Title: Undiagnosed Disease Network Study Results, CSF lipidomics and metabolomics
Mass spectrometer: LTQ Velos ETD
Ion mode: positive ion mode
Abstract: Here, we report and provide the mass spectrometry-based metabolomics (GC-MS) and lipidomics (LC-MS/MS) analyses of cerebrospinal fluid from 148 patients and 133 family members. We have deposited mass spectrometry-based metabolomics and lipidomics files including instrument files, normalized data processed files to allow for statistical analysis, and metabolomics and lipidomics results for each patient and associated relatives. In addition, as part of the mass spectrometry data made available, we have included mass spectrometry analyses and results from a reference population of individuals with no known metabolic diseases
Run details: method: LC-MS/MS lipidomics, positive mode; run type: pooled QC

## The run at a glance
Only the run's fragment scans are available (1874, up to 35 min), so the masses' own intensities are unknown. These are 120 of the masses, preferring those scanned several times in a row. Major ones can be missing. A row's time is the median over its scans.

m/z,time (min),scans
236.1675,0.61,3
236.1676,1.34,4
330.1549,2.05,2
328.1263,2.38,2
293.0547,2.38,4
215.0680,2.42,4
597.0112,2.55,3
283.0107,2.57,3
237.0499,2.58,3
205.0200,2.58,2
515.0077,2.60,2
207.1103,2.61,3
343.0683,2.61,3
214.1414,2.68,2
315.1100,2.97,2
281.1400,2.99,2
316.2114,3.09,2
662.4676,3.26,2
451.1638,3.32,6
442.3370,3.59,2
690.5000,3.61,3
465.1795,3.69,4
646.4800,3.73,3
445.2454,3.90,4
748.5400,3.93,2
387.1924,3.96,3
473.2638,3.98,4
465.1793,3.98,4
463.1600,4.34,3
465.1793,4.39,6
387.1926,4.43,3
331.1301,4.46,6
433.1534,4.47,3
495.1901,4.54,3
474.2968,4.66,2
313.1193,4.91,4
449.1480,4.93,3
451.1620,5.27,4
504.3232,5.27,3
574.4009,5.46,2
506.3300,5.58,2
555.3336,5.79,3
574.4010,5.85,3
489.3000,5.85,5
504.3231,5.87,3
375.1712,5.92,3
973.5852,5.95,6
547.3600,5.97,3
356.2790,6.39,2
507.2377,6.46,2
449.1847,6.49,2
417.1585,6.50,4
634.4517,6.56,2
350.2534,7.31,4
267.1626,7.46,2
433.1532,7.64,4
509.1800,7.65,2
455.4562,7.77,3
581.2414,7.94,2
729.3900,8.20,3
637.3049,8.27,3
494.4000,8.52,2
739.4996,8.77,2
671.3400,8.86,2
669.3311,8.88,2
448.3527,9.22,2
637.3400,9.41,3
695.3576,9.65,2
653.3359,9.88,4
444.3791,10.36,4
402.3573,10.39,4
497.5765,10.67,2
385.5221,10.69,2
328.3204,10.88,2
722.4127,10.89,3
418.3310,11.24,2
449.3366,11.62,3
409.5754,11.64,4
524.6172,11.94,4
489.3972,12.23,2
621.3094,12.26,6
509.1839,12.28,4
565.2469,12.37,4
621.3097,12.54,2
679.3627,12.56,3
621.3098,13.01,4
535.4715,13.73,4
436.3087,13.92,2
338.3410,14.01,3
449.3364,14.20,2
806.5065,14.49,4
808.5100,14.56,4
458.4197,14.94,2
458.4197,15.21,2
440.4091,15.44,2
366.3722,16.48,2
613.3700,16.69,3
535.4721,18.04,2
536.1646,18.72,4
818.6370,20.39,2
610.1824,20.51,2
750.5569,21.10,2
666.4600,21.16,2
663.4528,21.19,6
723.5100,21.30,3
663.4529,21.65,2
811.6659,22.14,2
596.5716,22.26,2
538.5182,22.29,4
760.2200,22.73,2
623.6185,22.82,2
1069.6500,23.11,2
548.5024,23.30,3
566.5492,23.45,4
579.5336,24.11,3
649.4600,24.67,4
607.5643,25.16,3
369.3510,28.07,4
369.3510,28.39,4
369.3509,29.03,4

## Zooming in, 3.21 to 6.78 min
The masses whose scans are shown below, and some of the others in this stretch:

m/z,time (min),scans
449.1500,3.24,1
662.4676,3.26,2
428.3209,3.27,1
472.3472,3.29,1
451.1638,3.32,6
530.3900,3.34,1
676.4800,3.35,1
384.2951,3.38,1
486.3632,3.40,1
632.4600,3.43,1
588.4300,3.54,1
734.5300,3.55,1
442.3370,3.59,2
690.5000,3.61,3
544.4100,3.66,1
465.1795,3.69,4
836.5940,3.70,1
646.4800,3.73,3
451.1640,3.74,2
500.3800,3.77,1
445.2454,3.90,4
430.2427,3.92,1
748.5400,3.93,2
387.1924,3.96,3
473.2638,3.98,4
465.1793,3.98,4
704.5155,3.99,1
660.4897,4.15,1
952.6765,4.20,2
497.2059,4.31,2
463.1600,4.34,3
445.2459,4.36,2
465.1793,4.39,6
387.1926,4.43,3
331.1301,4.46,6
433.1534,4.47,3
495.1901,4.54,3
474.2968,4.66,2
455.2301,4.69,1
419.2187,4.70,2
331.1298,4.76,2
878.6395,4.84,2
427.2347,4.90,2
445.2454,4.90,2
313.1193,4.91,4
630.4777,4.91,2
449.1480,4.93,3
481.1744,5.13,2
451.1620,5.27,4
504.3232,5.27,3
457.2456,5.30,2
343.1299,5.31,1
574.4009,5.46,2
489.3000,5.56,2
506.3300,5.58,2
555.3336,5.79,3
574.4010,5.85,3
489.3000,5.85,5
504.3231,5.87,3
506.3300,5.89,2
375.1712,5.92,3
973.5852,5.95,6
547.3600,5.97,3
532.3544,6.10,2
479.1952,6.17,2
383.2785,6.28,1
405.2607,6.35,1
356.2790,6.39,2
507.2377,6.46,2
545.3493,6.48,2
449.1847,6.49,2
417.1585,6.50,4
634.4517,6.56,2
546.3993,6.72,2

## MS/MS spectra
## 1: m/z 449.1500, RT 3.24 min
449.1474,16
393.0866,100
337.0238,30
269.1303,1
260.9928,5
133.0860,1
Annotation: Losses from the precursor: C4H8 to 393.0866. Formula candidates: C20H25N4O6S+ 0.16.

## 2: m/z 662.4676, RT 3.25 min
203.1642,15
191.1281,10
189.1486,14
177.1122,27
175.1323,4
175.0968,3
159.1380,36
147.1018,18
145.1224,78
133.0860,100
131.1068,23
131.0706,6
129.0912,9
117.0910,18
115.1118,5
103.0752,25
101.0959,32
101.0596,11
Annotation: Formula candidates: C38H64NO8+ 0.11; C35H68NO8S+ 0.08.

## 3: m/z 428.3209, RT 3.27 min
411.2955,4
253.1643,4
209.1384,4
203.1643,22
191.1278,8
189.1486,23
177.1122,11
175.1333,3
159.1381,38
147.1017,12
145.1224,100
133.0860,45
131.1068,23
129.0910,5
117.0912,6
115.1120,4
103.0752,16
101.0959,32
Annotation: C20H46NO8+; most likely C20H42O8 as [M+NH4]+. No structure assigned.
Peak formulas, by exact mass:
m/z 253.1643 C11H25O6+
m/z 209.1384 C9H21O5+
m/z 203.1643 C11H23O3+
m/z 191.1278 C9H19O4+
m/z 189.1486 C10H21O3+
m/z 177.1122 C8H17O4+
m/z 159.1381 C9H19O2+
m/z 147.1017 C7H15O3+
m/z 145.1224 C8H17O2+
m/z 133.0860 C6H13O3+
m/z 131.1068 C7H15O2+
m/z 129.0910 C7H13O2+
m/z 117.0912 C6H13O2+
m/z 103.0752 C5H11O2+
m/z 101.0959 C6H13O+

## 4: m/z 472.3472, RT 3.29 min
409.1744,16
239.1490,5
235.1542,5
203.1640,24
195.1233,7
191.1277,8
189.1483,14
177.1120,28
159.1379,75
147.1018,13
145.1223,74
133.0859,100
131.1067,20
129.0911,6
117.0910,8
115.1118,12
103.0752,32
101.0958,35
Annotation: Unassigned.

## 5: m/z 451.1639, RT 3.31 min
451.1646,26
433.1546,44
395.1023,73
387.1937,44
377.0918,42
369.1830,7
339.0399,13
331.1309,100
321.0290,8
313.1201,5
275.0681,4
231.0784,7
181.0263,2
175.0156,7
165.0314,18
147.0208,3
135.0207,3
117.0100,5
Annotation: Losses from the precursor: H2O to 433.1546, C4H8 to 395.1023. Formula candidates: C19H33O8P2+ 0.55. The first would be C19H32O8P2 as [M+H]+. Under C19H33O8P2+: assigned product ions: 433.1546 C19H31O7P2+, 395.1023 C15H25O8P2+, 377.0918 C15H23O7P2+, 369.1830 C19H30O5P+, 339.0399 C11H17O8P2+, 321.0290 C11H15O7P2+, 313.1201 C15H22O5P+, 231.0784 C10H16O4P+, 175.0156 C6H8O4P+, 165.0314 C5H10O4P+.

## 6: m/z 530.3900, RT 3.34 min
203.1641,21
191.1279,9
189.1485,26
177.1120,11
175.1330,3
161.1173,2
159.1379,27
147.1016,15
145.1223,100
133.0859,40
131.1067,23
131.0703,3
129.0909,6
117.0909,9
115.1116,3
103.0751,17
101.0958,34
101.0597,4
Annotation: Formula candidates: C29H56NO5S+ 0.13.

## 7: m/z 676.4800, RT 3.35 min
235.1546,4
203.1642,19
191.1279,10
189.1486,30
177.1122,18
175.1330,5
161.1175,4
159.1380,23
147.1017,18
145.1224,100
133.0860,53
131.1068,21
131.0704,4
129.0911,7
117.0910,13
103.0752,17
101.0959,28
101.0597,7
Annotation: C32H70NO13+; most likely C32H66O13 as [M+NH4]+. No structure assigned. This scan alone may not settle the call.
Peak formulas, by exact mass:
m/z 203.1642 C11H23O3+
m/z 191.1279 C9H19O4+
m/z 189.1486 C10H21O3+
m/z 177.1122 C8H17O4+
m/z 175.1330 C9H19O3+
m/z 161.1175 C8H17O3+
m/z 159.1380 C9H19O2+
m/z 147.1017 C7H15O3+
m/z 145.1224 C8H17O2+
m/z 133.0860 C6H13O3+
m/z 131.1068 C7H15O2+
m/z 129.0911 C7H13O2+
m/z 117.0910 C6H13O2+
m/z 103.0752 C5H11O2+
m/z 101.0959 C6H13O+
m/z 101.0597 C5H9O2+

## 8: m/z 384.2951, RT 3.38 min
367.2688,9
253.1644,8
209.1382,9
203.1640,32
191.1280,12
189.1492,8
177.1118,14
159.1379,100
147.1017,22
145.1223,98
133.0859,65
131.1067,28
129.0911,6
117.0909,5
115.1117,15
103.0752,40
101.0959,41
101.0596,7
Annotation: C18H42NO7+; most likely C18H38O7 as [M+NH4]+. No structure assigned. Likely class: Organooxygen compounds.
Possible structures for C18H38O7 [M+NH4]+ (probability):
CCCCOCCOCCOCCOCCOCCOCCOCC, p=0.10
CCCCCOCCOCCOCCOCCOCCOCCOC, p=0.10
COCCOCCOCCOCCOCCOCCOCCC(C)C, p=0.04
none of these, p=0.76
Peak formulas, by exact mass:
m/z 367.2688 C18H39O7+
m/z 253.1644 C11H25O6+
m/z 209.1382 C9H21O5+
m/z 203.1640 C11H23O3+
m/z 191.1280 C9H19O4+
m/z 189.1492 C10H21O3+
m/z 177.1118 C8H17O4+
m/z 159.1379 C9H19O2+
m/z 147.1017 C7H15O3+
m/z 145.1223 C8H17O2+
m/z 133.0859 C6H13O3+
m/z 131.1067 C7H15O2+
m/z 129.0911 C7H13O2+
m/z 117.0909 C6H13O2+
m/z 115.1117 C7H15O+
m/z 103.0752 C5H11O2+
m/z 101.0959 C6H13O+
m/z 101.0596 C5H9O2+

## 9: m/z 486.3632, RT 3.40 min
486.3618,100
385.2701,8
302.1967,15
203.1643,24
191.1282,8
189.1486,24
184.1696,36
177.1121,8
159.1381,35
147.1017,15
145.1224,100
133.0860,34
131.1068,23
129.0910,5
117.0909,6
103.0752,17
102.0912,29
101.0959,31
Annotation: Formula candidates: C27H52NO4S+ 0.16.

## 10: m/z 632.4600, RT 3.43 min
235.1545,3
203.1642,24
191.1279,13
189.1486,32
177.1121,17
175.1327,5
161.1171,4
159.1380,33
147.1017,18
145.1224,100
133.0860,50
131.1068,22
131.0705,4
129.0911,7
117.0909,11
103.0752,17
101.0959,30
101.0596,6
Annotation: C30H66NO12+; most likely C30H62O12 as [M+NH4]+. No structure assigned.
Possible structures for C30H62O12 [M+NH4]+ (probability):
CCCCOCCOCCOCCOCCOCCOCCOCCOCCOCCOCCOCCOCCCC, p=0.13
none of these, p=0.87
Peak formulas, by exact mass:
m/z 203.1642 C11H23O3+
m/z 191.1279 C9H19O4+
m/z 189.1486 C10H21O3+
m/z 177.1121 C8H17O4+
m/z 175.1327 C9H19O3+
m/z 159.1380 C9H19O2+
m/z 147.1017 C7H15O3+
m/z 145.1224 C8H17O2+
m/z 133.0860 C6H13O3+
m/z 131.1068 C7H15O2+
m/z 131.0705 C6H11O3+
m/z 129.0911 C7H13O2+
m/z 117.0909 C6H13O2+
m/z 103.0752 C5H11O2+
m/z 101.0959 C6H13O+
m/z 101.0596 C5H9O2+

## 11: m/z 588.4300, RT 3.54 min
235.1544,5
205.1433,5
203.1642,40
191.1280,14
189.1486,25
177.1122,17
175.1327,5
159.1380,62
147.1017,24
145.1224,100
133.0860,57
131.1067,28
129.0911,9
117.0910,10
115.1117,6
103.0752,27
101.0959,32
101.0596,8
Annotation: Formula candidates: C35H58NO6+ 0.15; C32H62NO6S+ 0.11.

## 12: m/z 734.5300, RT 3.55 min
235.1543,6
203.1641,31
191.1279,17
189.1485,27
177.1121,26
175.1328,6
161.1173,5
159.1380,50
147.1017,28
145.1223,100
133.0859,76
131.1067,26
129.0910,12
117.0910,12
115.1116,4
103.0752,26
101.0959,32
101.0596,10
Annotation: Formula candidates: C39H77NO9P+ 0.22.

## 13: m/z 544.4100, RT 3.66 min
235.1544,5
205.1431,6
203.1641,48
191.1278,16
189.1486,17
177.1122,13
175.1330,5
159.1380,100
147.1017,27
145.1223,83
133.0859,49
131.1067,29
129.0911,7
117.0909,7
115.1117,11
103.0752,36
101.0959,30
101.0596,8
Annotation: C26H58NO10+; most likely C26H54O10 as [M+NH4]+. No structure assigned.
Peak formulas, by exact mass:
m/z 235.1544 C11H23O5+
m/z 205.1431 C10H21O4+
m/z 203.1641 C11H23O3+
m/z 191.1278 C9H19O4+
m/z 189.1486 C10H21O3+
m/z 177.1122 C8H17O4+
m/z 175.1330 C9H19O3+
m/z 159.1380 C9H19O2+
m/z 147.1017 C7H15O3+
m/z 145.1223 C8H17O2+
m/z 133.0859 C6H13O3+
m/z 131.1067 C7H15O2+
m/z 129.0911 C7H13O2+
m/z 117.0909 C6H13O2+
m/z 115.1117 C7H15O+
m/z 103.0752 C5H11O2+
m/z 101.0959 C6H13O+
m/z 101.0596 C5H9O2+

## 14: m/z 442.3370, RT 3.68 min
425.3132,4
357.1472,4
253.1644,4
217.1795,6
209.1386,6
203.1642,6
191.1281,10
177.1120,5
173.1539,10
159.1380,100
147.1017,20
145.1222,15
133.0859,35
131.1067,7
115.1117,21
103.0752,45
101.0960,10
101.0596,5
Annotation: C21H48NO8+; most likely C21H44O8 as [M+NH4]+. No structure assigned. Likely class: Organooxygen compounds.
Peak formulas, by exact mass:
m/z 217.1795 C12H25O3+
m/z 209.1386 C9H21O5+
m/z 203.1642 C11H23O3+
m/z 191.1281 C9H19O4+
m/z 177.1120 C8H17O4+
m/z 173.1539 C10H21O2+
m/z 159.1380 C9H19O2+
m/z 147.1017 C7H15O3+
m/z 145.1222 C8H17O2+
m/z 133.0859 C6H13O3+
m/z 131.1067 C7H15O2+
m/z 115.1117 C7H15O+
m/z 103.0752 C5H11O2+
m/z 101.0960 C6H13O+
m/z 101.0596 C5H9O2+

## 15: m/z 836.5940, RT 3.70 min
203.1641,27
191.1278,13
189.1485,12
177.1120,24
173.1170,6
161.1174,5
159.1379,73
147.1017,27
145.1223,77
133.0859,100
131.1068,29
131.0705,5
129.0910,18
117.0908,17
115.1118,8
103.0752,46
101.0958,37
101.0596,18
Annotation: C40H86NO16+; most likely C40H82O16 as [M+NH4]+. No structure assigned.
Peak formulas, by exact mass:
m/z 203.1641 C11H23O3+
m/z 191.1278 C9H19O4+
m/z 189.1485 C10H21O3+
m/z 177.1120 C8H17O4+
m/z 173.1170 C9H17O3+
m/z 161.1174 C8H17O3+
m/z 159.1379 C9H19O2+
m/z 147.1017 C7H15O3+
m/z 145.1223 C8H17O2+
m/z 133.0859 C6H13O3+
m/z 131.1068 C7H15O2+
m/z 131.0705 C6H11O3+
m/z 129.0910 C7H13O2+
m/z 117.0908 C6H13O2+
m/z 115.1118 C7H15O+
m/z 103.0752 C5H11O2+
m/z 101.0958 C6H13O+
m/z 101.0596 C5H9O2+

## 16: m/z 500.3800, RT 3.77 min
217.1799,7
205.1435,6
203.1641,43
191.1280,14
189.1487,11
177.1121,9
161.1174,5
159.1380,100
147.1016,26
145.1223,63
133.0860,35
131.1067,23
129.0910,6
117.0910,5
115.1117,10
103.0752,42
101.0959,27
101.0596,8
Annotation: C24H54NO9+; most likely C24H50O9 as [M+NH4]+. No structure assigned. Likely class: Organooxygen compounds.
Peak formulas, by exact mass:
m/z 217.1799 C12H25O3+
m/z 205.1435 C10H21O4+
m/z 203.1641 C11H23O3+
m/z 191.1280 C9H19O4+
m/z 189.1487 C10H21O3+
m/z 177.1121 C8H17O4+
m/z 161.1174 C8H17O3+
m/z 159.1380 C9H19O2+
m/z 147.1016 C7H15O3+
m/z 145.1223 C8H17O2+
m/z 133.0860 C6H13O3+
m/z 131.1067 C7H15O2+
m/z 129.0910 C7H13O2+
m/z 117.0910 C6H13O2+
m/z 115.1117 C7H15O+
m/z 103.0752 C5H11O2+
m/z 101.0959 C6H13O+
m/z 101.0596 C5H9O2+

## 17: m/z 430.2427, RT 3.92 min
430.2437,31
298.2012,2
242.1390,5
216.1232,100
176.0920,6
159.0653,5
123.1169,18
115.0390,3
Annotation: Likely COC(=O)CCC(=O)OCCN1C(C)(C)CC(OC(=O)CCC(=O)OC)CC1(C)C (C21H35NO8, [M+H]+). Likely class: Carboxylic acids and derivatives.
Possible structures for C21H35NO8 [M+H]+ (probability):
COC(=O)CCC(=O)OCCN1C(C)(C)CC(OC(=O)CCC(=O)OC)CC1(C)C, p=0.77
none of these, p=0.23
Peak formulas, by exact mass:
m/z 430.2437 precursor
m/z 242.1390 C12H20NO4+
m/z 216.1232 C10H18NO4+
m/z 176.0920 C7H14NO4+
m/z 159.0653 C7H11O4+ (piece *CCOC(=O)CCC(=O)OC)
m/z 123.1169 C9H15+

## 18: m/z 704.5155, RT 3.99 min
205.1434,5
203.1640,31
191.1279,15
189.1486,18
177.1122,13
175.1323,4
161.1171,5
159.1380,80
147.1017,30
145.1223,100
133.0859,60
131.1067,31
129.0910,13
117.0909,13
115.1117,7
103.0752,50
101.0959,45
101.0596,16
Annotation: Formula candidates: C41H70NO8+ 0.11.

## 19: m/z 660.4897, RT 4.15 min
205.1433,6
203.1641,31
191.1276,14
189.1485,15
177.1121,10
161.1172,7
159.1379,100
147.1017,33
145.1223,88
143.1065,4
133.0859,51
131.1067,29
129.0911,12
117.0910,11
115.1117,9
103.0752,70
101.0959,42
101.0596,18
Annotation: C32H70NO12+; most likely C32H66O12 as [M+NH4]+. No structure assigned.
Peak formulas, by exact mass:
m/z 205.1433 C10H21O4+
m/z 203.1641 C11H23O3+
m/z 191.1276 C9H19O4+
m/z 189.1485 C10H21O3+
m/z 177.1121 C8H17O4+
m/z 161.1172 C8H17O3+
m/z 159.1379 C9H19O2+
m/z 147.1017 C7H15O3+
m/z 145.1223 C8H17O2+
m/z 133.0859 C6H13O3+
m/z 131.1067 C7H15O2+
m/z 129.0911 C7H13O2+
m/z 117.0910 C6H13O2+
m/z 115.1117 C7H15O+
m/z 103.0752 C5H11O2+
m/z 101.0959 C6H13O+
m/z 101.0596 C5H9O2+

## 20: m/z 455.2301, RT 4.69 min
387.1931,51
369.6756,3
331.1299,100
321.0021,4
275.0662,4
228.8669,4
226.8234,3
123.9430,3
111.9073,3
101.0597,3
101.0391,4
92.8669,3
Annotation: Formula candidates: C24H31N4O5+ 0.10.

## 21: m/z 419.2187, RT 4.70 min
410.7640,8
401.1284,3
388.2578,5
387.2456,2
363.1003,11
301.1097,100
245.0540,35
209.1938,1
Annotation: Formula candidates: C22H31N2O6+ 0.08.

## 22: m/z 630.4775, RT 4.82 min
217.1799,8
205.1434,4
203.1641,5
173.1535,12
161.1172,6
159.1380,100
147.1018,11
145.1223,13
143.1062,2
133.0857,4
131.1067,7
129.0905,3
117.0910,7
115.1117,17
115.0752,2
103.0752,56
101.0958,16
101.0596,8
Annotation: C31H68NO11+; most likely C31H64O11 as [M+NH4]+. No structure assigned.
Peak formulas, by exact mass:
m/z 217.1799 C12H25O3+
m/z 203.1641 C11H23O3+
m/z 173.1535 C10H21O2+
m/z 161.1172 C8H17O3+
m/z 159.1380 C9H19O2+
m/z 147.1018 C7H15O3+
m/z 145.1223 C8H17O2+
m/z 131.1067 C7H15O2+
m/z 117.0910 C6H13O2+
m/z 115.1117 C7H15O+
m/z 103.0752 C5H11O2+
m/z 101.0958 C6H13O+
m/z 101.0596 C5H9O2+

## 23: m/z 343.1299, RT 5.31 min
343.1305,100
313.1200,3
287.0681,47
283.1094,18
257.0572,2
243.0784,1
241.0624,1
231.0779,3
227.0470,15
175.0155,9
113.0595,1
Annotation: Losses from the precursor: C4H8 to 287.0681, C2H4O2 to 283.1094. Formula candidates: C18H19N2O5+ 0.35; C16H24O6P+ 0.25.

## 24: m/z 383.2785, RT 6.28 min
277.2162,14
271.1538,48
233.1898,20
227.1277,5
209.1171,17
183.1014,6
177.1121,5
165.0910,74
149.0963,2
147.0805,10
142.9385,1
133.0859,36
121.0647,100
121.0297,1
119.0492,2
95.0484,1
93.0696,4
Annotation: Likely Triton X-45(n=4), CC(C)(C)CC(C)(C)c1ccc(OCCOCCOCCOCCO)cc1 (C22H38O5, [M+H]+).
Possible structures for C22H38O5 [M+H]+ (probability):
Triton X-45(n=4), CC(C)(C)CC(C)(C)c1ccc(OCCOCCOCCOCCO)cc1, p=0.75
none of these, p=0.25
Peak formulas, by exact mass:
m/z 277.2162 C18H29O2+ (piece *CCOCCOc1ccc(C(C)(C)CC(C)(C)C)cc1)
m/z 271.1538 C14H23O5+ (piece *c1ccc(OCCOCCOCCOCCO)cc1)
m/z 233.1898 C16H25O+ (piece *CCOc1ccc(C(C)(C)CC(C)(C)C)cc1)
m/z 227.1277 C12H19O4+
m/z 209.1171 C12H17O3+
m/z 183.1014 C10H15O3+
m/z 165.0910 C10H13O2+
m/z 147.0805 C10H11O+
m/z 121.0647 C8H9O+
m/z 93.0696 C7H9+

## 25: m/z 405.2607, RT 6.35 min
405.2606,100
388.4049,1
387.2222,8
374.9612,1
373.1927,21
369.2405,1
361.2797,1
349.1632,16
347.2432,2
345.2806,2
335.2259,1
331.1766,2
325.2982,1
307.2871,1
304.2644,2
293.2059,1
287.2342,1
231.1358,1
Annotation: Elutes with scan 24, and the two masses fit one molecule, C22H38O5, as [M+H]+ there and [M+Na]+ here. So this ion is probably C22H38NaO5+.

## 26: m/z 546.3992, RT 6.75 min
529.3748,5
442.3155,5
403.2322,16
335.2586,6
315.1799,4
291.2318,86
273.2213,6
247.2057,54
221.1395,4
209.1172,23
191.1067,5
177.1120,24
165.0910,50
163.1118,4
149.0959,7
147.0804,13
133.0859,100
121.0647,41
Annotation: [M+NH4]+ of C29H52O8; a weak lead is CCCCCCCCCc1ccc(OCCOCCOCCOCCOCCOCCOCCO)cc1 or something close to it.
Possible structures for C29H52O8 [M+NH4]+ (probability):
CCCCCCCCCc1ccc(OCCOCCOCCOCCOCCOCCOCCO)cc1, p=0.21
CCCCCCC(C)(C)c1ccc(OCCOCCOCCOCCOCCOCCOCCO)cc1, p=0.17
none of these, p=0.62
Peak formulas, by exact mass:
m/z 529.3748 C29H53O8+
m/z 442.3155 C24H44NO6+
m/z 403.2322 C20H35O8+
m/z 315.1799 C16H27O6+
m/z 291.2318 C19H31O2+
m/z 273.2213 C19H29O+
m/z 247.2057 C17H27O+
m/z 209.1172 C12H17O3+
m/z 191.1067 C12H15O2+
m/z 165.0910 C10H13O2+
m/z 149.0959 C10H13O+
m/z 147.0804 C10H11O+
m/z 121.0647 C8H9O+

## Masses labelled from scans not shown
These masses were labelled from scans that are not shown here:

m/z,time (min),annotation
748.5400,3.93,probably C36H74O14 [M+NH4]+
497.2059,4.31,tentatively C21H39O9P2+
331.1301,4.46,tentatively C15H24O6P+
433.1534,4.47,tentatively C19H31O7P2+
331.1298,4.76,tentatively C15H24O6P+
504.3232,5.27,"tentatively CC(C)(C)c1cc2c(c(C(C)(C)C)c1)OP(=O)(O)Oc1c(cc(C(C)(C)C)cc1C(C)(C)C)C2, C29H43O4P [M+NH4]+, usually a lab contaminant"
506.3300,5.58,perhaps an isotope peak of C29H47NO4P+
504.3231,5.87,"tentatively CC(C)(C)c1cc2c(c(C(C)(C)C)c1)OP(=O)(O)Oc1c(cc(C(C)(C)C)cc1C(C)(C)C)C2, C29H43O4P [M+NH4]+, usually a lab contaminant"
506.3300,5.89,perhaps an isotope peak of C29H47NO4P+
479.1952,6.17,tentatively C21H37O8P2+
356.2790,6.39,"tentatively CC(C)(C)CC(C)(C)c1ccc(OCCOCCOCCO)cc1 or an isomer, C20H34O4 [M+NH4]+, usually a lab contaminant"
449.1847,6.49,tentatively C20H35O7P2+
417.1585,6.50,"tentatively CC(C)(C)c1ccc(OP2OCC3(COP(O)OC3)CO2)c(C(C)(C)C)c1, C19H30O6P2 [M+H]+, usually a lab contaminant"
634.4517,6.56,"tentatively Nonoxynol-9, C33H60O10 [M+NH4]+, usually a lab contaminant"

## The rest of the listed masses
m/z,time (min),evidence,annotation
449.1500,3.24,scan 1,unassigned
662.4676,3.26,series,"probably an ethoxylated polymer, one of a series with steps of C2H4O"
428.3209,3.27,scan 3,"probably C20H42O8 [M+NH4]+, in a PEG-type series, so probably a contaminant"
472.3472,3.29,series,"probably an ethoxylated polymer, one of a series with steps of C2H4O"
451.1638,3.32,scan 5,unassigned
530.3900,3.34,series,"probably an ethoxylated polymer, one of a series with steps of C2H4O"
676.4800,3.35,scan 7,probably C32H66O13 [M+NH4]+
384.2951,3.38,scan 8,"probably C18H38O7 [M+NH4]+, in a PEG-type series, so probably a contaminant"
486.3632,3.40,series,"probably an ethoxylated polymer, one of a series with steps of C2H4O"
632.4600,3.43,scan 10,probably C30H62O12 [M+NH4]+
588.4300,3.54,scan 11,unassigned
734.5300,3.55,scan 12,unassigned
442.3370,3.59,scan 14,"probably C21H44O8 [M+NH4]+, in a PEG-type series, so probably a contaminant"
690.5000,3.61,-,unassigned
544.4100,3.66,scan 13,probably C26H54O10 [M+NH4]+
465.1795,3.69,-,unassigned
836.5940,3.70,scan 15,probably C40H82O16 [M+NH4]+
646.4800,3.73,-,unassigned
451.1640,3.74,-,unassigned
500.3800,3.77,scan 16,probably C24H50O9 [M+NH4]+
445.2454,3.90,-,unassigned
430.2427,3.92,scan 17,"likely COC(=O)CCC(=O)OCCN1C(C)(C)CC(OC(=O)CCC(=O)OC)CC1(C)C, C21H35NO8 [M+H]+, usually a lab contaminant"
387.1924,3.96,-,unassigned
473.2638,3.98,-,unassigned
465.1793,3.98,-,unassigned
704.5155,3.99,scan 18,unassigned
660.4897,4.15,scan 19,probably C32H66O12 [M+NH4]+
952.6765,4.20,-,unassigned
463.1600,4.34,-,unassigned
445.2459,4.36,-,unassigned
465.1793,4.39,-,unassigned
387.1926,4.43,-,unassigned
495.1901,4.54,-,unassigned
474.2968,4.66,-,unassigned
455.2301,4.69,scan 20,unassigned
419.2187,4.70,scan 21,unassigned
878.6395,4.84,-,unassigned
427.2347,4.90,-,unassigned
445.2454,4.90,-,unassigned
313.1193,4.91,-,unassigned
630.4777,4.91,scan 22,probably C31H64O11 [M+NH4]+
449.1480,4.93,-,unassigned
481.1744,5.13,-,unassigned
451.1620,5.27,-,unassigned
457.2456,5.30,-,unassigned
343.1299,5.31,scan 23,unassigned
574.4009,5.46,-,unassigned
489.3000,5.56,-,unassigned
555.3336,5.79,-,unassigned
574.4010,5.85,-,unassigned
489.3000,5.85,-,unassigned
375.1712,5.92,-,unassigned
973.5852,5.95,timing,"probably [2M+H]+ of the molecule that gives 504.3231 (C29H43O4P), usually a lab contaminant"
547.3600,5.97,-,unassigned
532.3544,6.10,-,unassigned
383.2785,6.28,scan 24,"likely Triton X-45(n=4), C22H38O5 [M+H]+, usually a lab contaminant"
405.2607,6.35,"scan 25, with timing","probably [M+Na]+ of the molecule that gives 383.2785 (likely Triton X-45(n=4)), usually a lab contaminant"
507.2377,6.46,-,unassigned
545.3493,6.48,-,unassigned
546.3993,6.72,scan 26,"tentatively CCCCCCCCCc1ccc(OCCOCCOCCOCCOCCOCCOCCO)cc1 or an isomer, C29H52O8 [M+NH4]+, usually a lab contaminant"

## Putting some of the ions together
- At 5.87 min, 2 masses probably come from one molecule, tentatively CC(C)(C)c1cc2c(c(C(C)(C)C)c1)OP(=O)(O)Oc1c(cc(C(C)(C)C)cc1C(C)(C)C)C2 (C29H43O4P), usually a lab contaminant: 504.3231 [M+NH4]+ and 973.5852 [2M+H]+.
- At 6.28 min, 2 masses probably come from one molecule, likely Triton X-45(n=4) (C22H38O5), usually a lab contaminant: 383.2785 [M+H]+ and 405.2607 [M+Na]+.